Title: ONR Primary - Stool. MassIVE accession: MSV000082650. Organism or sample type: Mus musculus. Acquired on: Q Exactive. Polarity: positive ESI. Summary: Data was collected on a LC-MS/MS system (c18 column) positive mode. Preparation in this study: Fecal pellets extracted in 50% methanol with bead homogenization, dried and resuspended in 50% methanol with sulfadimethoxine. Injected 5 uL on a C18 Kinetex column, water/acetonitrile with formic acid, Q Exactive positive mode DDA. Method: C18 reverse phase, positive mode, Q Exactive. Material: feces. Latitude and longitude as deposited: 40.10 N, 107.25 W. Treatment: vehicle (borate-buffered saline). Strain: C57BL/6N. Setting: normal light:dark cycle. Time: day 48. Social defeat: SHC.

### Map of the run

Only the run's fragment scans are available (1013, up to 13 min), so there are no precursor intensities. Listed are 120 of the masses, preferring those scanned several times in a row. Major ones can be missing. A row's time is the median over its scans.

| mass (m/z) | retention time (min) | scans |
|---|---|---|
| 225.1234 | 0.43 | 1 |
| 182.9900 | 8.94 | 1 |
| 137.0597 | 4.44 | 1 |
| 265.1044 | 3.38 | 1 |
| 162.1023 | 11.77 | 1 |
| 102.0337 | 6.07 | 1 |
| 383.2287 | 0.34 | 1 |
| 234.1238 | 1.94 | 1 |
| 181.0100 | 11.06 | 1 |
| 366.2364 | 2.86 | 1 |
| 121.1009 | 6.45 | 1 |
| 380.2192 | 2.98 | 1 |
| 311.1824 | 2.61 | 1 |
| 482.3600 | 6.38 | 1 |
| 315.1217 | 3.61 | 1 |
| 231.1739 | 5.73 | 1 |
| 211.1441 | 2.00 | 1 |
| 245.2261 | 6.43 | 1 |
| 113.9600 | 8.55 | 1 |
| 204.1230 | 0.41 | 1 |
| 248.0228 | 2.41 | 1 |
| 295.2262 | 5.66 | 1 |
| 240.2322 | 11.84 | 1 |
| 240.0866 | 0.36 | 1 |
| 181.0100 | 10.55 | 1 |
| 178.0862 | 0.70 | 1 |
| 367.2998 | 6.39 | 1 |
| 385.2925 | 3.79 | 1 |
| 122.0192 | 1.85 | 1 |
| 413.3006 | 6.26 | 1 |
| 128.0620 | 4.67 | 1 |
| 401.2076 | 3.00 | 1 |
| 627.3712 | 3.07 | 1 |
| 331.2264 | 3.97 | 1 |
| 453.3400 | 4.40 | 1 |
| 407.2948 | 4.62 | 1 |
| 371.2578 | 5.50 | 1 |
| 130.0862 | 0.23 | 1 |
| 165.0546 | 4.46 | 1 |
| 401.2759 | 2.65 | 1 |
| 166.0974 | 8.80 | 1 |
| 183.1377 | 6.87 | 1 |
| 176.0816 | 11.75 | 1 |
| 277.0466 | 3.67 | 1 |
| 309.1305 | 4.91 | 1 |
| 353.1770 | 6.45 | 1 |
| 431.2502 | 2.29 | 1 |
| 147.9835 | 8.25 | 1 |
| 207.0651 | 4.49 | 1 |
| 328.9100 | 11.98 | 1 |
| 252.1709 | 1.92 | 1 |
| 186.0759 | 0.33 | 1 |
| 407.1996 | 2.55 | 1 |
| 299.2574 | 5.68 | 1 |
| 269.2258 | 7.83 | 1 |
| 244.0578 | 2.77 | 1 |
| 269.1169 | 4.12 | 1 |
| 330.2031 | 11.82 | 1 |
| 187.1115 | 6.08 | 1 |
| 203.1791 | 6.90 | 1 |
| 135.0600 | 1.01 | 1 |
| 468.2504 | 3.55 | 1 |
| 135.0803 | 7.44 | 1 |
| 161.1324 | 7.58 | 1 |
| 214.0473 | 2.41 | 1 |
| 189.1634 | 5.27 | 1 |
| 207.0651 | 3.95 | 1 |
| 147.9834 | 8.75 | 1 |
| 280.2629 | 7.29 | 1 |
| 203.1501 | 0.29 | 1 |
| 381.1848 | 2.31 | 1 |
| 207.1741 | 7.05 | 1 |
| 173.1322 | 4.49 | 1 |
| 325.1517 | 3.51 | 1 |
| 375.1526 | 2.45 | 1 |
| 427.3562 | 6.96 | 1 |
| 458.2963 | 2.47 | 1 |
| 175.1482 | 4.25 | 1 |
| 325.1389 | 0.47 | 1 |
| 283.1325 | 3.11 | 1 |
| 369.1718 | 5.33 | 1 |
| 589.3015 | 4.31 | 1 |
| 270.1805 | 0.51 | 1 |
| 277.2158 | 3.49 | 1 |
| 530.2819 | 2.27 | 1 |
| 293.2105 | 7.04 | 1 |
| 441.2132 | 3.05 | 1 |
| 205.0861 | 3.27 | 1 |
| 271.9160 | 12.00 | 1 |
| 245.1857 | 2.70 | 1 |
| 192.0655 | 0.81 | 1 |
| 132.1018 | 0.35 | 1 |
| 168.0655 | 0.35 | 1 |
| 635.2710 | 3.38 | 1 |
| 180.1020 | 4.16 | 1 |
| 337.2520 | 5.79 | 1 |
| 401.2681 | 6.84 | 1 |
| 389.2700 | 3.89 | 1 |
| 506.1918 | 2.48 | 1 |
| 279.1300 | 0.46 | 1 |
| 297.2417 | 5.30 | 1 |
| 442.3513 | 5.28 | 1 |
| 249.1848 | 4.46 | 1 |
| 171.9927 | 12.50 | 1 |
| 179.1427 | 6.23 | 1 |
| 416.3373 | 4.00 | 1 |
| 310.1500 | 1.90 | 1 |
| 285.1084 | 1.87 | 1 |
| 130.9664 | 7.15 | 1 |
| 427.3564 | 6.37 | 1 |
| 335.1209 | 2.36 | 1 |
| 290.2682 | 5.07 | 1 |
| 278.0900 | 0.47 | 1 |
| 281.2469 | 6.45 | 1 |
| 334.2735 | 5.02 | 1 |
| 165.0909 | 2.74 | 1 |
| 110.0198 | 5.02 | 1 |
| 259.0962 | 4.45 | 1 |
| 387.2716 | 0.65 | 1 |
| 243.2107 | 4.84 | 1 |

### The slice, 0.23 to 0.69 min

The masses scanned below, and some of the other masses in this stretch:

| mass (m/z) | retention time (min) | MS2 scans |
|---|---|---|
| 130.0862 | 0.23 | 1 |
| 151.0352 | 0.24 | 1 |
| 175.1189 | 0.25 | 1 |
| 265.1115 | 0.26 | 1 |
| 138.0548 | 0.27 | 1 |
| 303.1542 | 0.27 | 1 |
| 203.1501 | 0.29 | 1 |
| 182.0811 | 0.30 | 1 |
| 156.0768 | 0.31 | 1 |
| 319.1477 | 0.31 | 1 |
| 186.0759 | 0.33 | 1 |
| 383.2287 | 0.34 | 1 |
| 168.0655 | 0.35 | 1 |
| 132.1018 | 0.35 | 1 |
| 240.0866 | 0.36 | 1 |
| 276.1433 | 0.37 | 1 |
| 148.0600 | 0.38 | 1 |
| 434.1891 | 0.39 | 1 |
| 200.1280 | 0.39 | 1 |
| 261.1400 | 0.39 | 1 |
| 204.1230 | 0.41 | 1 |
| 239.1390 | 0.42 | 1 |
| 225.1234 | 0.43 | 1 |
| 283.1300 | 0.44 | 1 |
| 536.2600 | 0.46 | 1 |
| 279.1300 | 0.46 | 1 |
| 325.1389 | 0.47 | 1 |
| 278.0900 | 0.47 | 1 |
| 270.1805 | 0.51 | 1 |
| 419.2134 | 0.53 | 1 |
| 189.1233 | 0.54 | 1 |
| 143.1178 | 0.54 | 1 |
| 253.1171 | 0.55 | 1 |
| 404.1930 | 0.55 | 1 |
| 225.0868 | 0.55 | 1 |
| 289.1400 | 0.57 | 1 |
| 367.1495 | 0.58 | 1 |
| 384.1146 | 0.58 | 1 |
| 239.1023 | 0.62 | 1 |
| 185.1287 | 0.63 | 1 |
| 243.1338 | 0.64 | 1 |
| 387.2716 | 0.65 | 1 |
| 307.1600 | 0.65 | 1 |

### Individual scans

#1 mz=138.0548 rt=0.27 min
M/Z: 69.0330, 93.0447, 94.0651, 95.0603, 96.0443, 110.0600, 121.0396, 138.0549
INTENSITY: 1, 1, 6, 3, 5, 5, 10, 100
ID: Best ion formula, uncertain: C7H8NO2+.

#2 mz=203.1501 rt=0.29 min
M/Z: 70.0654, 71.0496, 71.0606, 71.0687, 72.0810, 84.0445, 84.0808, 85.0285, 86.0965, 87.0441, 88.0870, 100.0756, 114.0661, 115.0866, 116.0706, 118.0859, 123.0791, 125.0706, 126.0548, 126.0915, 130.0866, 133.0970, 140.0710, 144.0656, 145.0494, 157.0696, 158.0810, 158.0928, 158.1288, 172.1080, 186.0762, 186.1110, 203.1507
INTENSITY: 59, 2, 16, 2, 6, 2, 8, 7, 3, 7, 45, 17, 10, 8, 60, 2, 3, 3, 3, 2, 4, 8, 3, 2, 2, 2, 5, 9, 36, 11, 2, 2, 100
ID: Tentatively Symmetric dimethylarginine, CN=C(NC)NCCCC(N)C(=O)O (C8H18N4O2, [M+H]+). Likely class: Carboxylic acids and derivatives.
Structure candidates for C8H18N4O2 [M+H]+, most likely first: 51% Symmetric dimethylarginine, CN=C(NC)NCCCC(N)C(=O)O; 12% N,N-dimethylarginine, [H]N=C(NCCCC(N)C(=O)O)N(C)C; 37% none of these

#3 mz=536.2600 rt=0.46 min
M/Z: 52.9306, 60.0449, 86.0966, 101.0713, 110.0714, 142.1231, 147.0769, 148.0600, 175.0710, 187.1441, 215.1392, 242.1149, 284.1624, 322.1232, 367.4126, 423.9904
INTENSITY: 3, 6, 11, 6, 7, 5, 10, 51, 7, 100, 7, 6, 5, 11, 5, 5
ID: Formula candidates: C26H38N3O9+, score 0.19. Low-mass fragments fit 142.1231 C8H16NO+, 110.0714 C5H8N3+, 101.0713 C4H9N2O+, 86.0966 C5H12N+, 60.0449 C2H6NO+.

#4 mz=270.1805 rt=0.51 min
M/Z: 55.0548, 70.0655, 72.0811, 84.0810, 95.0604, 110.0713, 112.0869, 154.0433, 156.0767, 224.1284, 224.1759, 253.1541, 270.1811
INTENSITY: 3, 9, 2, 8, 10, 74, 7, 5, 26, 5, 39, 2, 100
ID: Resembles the [M+H]+ spectrum of a known compound (CCCCCCCCC(=O)NC(Cc1c[nH]cn1)C(=O)O, m/z 296.1969); the precursor differs by -C2H2. Likely C13H23N3O3, observed as [M+H]+. Most simply C2H2 fewer, position undetermined. The formula is firmer than the structure.

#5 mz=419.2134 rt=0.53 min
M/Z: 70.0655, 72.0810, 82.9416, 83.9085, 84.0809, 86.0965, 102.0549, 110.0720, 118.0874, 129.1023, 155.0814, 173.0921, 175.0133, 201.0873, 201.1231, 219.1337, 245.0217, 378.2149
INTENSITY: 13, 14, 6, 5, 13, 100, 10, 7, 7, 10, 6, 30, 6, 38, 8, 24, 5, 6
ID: C17H31N4O8+; most likely C17H30N4O8 as [M+H]+. No structure assigned. Likely class: Polypeptides.

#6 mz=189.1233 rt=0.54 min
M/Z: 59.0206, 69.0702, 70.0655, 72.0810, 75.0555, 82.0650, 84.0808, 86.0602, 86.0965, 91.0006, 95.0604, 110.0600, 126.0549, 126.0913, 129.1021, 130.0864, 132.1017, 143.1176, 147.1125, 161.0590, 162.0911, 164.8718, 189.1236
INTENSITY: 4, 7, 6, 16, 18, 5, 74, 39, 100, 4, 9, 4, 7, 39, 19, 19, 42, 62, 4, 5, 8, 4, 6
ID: Formula C8H16N2O3, ion [M+H]+. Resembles Gly-Ile (CCC(C)C(NC(=O)CN)C(=O)O) but not peak for peak; possibly an isomer. Belongs to Organic acids and derivatives > Carboxylic acids and derivatives.

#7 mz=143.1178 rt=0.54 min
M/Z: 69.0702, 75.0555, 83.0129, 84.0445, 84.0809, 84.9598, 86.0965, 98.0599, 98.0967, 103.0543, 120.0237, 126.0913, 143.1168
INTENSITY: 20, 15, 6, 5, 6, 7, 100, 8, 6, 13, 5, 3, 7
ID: Ion formula C7H15N2O+; adduct and structure open. Likely class: Carboxylic acids and derivatives. Possibly formed in the source.

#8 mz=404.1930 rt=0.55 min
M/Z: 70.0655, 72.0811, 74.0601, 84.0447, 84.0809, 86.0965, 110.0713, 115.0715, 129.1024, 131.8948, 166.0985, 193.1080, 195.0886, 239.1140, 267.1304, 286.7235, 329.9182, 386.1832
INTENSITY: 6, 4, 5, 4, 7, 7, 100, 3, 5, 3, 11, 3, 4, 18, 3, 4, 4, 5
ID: Likely CC(O)C(NC(=O)C(N)Cc1cnc[nH]1)C(=O)NC(Cc1ccccc1)C(=O)O or a close isomer (C19H25N5O5, [M+H]+). Likely class: Polypeptides.

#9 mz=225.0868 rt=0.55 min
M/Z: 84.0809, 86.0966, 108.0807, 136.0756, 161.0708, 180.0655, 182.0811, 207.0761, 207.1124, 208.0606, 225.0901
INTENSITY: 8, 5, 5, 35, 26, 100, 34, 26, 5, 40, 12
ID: C10H13N2O4+; most likely C10H12N2O4 as [M+H]+. No structure assigned.

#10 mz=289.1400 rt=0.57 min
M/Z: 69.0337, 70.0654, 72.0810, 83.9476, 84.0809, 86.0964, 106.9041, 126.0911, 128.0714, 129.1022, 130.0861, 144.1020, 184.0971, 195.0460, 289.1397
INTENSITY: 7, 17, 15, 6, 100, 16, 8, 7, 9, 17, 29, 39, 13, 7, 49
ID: Ion formula C12H21N2O6+; adduct and structure open. Likely class: Carboxylic acids and derivatives.
Structure candidates for C12H20N2O6 [M+H]+, most likely first: 9% NCCCCC(NC(=O)CCCC(=O)C(=O)O)C(=O)O (in silico); 3% CC(=O)NCCCC(NC(=O)CCCC(=O)O)C(=O)O (in silico); 88% none of these

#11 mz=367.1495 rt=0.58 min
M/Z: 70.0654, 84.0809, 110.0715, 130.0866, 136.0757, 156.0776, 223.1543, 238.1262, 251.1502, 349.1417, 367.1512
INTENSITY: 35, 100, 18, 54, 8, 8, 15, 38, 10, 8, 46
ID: [M+H]+ of C17H22N2O7; a weak lead is 1-beta-D-Glucopyranosyl-L-tryptophan, NC(Cc1cn(C2OC(CO)C(O)C(O)C2O)c2ccccc12)C(=O)O or something close to it. A better scan would help confirm this.
Structure candidates for C17H22N2O7 [M+H]+, most likely first: 34% 1-beta-D-Glucopyranosyl-L-tryptophan, NC(Cc1cn(C2OC(CO)C(O)C(O)C2O)c2ccccc12)C(=O)O; 3% Tryptophan 2-C-mannoside, NC(Cc1c(C2OC(CO)C(O)C(O)C2O)[nH]c2ccccc12)C(=O)O; 63% none of these

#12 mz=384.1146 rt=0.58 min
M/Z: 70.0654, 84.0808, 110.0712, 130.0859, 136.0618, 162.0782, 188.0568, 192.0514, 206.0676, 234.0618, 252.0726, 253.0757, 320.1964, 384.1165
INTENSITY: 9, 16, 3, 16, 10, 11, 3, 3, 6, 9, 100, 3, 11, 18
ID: Level 3: C14H17N5O8 | [M+H]+ | S-N6-succinyladenosine or isomer | O=C(O)CC(Nc1ncnc2c1ncn2C1OC(CO)C(O)C1O)C(=O)O. (Nucleosides, nucleotides, and analogues > Purine nucleosides)

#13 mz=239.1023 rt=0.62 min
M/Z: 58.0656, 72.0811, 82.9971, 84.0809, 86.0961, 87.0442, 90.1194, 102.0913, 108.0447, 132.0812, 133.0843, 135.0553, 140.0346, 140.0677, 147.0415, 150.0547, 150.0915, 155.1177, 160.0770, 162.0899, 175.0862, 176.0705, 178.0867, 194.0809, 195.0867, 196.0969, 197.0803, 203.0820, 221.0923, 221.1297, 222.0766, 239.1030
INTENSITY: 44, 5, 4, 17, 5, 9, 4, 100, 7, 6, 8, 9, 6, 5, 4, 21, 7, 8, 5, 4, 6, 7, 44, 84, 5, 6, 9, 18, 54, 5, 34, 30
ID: Ion formula C11H15N2O4+; adduct and structure open.
Structure candidates for C11H14N2O4 [M+H]+, most likely first: 15% Nc1ccc(O)c(C(=O)NCCCC(=O)O)c1 (in silico); 85% none of these

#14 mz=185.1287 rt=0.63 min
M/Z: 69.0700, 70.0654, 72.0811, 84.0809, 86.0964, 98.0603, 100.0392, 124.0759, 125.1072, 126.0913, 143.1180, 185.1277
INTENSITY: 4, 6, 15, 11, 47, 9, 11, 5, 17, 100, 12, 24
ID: C9H17N2O2+; most likely C9H16N2O2 as [M+H]+. No structure assigned.
Structure candidates for C9H16N2O2 [M+H]+, most likely first: 13% N-[3-(2-oxopyrrolidin-1-yl)propyl]acetamide, CC(=O)NCCCN1CCCC1=O; 3% N-(4-acetamidobutyl)prop-2-enamide, C=CC(=O)NCCCCNC(C)=O (in silico); 84% none of these

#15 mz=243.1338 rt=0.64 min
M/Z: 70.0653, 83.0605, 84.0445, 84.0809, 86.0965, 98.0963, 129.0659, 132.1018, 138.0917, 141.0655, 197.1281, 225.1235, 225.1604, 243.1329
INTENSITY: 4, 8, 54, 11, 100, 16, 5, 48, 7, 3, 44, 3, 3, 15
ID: Level 3: related to the [M+H]+ ion of Pyroglutamylvaline, CC(C)C(NC(=O)C1CCC(=O)N1)C(=O)O, with +CH2 (+14.0157 Da). Formula C11H18N2O4, [M+H]+. Reads as one more CH2 (methylated form or homolog). The scaffold is a hypothesis.

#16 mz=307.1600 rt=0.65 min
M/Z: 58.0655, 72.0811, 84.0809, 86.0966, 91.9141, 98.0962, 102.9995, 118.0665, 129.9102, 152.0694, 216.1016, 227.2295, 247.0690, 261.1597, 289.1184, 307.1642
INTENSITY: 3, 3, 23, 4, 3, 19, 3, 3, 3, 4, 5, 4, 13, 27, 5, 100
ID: Low-mass fragments fit 98.0962 C6H12N+, 86.0966 C5H12N+, 84.0809 C5H10N+, 72.0811 C4H10N+, 58.0655 C3H8N+. Often a marker: 86.0966 (leucine or isoleucine immonium), 84.0809 (lysine or pipecolate immonium); isomers are possible.

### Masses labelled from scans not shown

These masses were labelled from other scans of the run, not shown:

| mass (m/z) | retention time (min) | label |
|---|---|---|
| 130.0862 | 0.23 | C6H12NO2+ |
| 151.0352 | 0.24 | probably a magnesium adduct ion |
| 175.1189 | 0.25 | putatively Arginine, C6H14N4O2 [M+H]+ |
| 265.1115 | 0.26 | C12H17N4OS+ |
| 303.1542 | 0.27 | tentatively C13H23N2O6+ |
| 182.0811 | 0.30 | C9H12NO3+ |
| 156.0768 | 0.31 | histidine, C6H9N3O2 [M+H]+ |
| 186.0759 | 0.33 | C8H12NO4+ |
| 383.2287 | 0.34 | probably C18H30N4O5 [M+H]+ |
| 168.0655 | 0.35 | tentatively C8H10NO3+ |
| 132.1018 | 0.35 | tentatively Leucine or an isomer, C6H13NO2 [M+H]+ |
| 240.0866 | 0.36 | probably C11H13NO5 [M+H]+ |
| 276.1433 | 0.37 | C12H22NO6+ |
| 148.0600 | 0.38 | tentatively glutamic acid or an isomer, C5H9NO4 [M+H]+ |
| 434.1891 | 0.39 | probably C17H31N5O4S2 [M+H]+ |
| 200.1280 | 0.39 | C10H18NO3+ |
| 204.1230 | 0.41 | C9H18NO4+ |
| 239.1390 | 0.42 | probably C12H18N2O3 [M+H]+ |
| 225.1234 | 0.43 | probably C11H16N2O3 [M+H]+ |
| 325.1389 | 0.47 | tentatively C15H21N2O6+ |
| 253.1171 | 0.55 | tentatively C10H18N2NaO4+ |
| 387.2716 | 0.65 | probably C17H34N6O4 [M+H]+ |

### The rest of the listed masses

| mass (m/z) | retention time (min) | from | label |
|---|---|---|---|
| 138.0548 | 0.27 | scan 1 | tentatively C7H8NO2+ |
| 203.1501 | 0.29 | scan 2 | tentatively Symmetric dimethylarginine, C8H18N4O2 [M+H]+ |
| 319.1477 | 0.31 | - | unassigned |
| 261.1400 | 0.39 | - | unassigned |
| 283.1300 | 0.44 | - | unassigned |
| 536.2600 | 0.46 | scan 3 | unassigned |
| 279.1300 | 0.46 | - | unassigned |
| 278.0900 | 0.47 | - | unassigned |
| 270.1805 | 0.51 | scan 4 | probably C13H23N3O3 [M+H]+ |
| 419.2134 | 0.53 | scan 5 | probably C17H30N4O8 [M+H]+ |
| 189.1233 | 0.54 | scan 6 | tentatively Gly-Ile or an isomer, C8H16N2O3 [M+H]+ |
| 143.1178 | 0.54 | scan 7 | C7H15N2O+ |
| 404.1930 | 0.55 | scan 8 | likely CC(O)C(NC(=O)C(N)Cc1cnc[nH]1)C(=O)NC(Cc1ccccc1)C(=O)O or an isomer, C19H25N5O5 [M+H]+ |
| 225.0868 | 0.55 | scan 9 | probably C10H12N2O4 [M+H]+ |
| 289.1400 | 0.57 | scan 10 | C12H21N2O6+ |
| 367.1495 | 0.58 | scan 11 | tentatively 1-beta-D-Glucopyranosyl-L-tryptophan or an isomer, C17H22N2O7 [M+H]+ |
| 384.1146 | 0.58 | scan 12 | tentatively S-N6-succinyladenosine or an isomer, C14H17N5O8 [M+H]+ |
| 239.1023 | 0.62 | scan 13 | C11H15N2O4+ |
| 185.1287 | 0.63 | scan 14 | probably C9H16N2O2 [M+H]+ |
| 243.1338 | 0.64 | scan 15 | probably C11H18N2O4 [M+H]+ |
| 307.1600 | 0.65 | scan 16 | unassigned |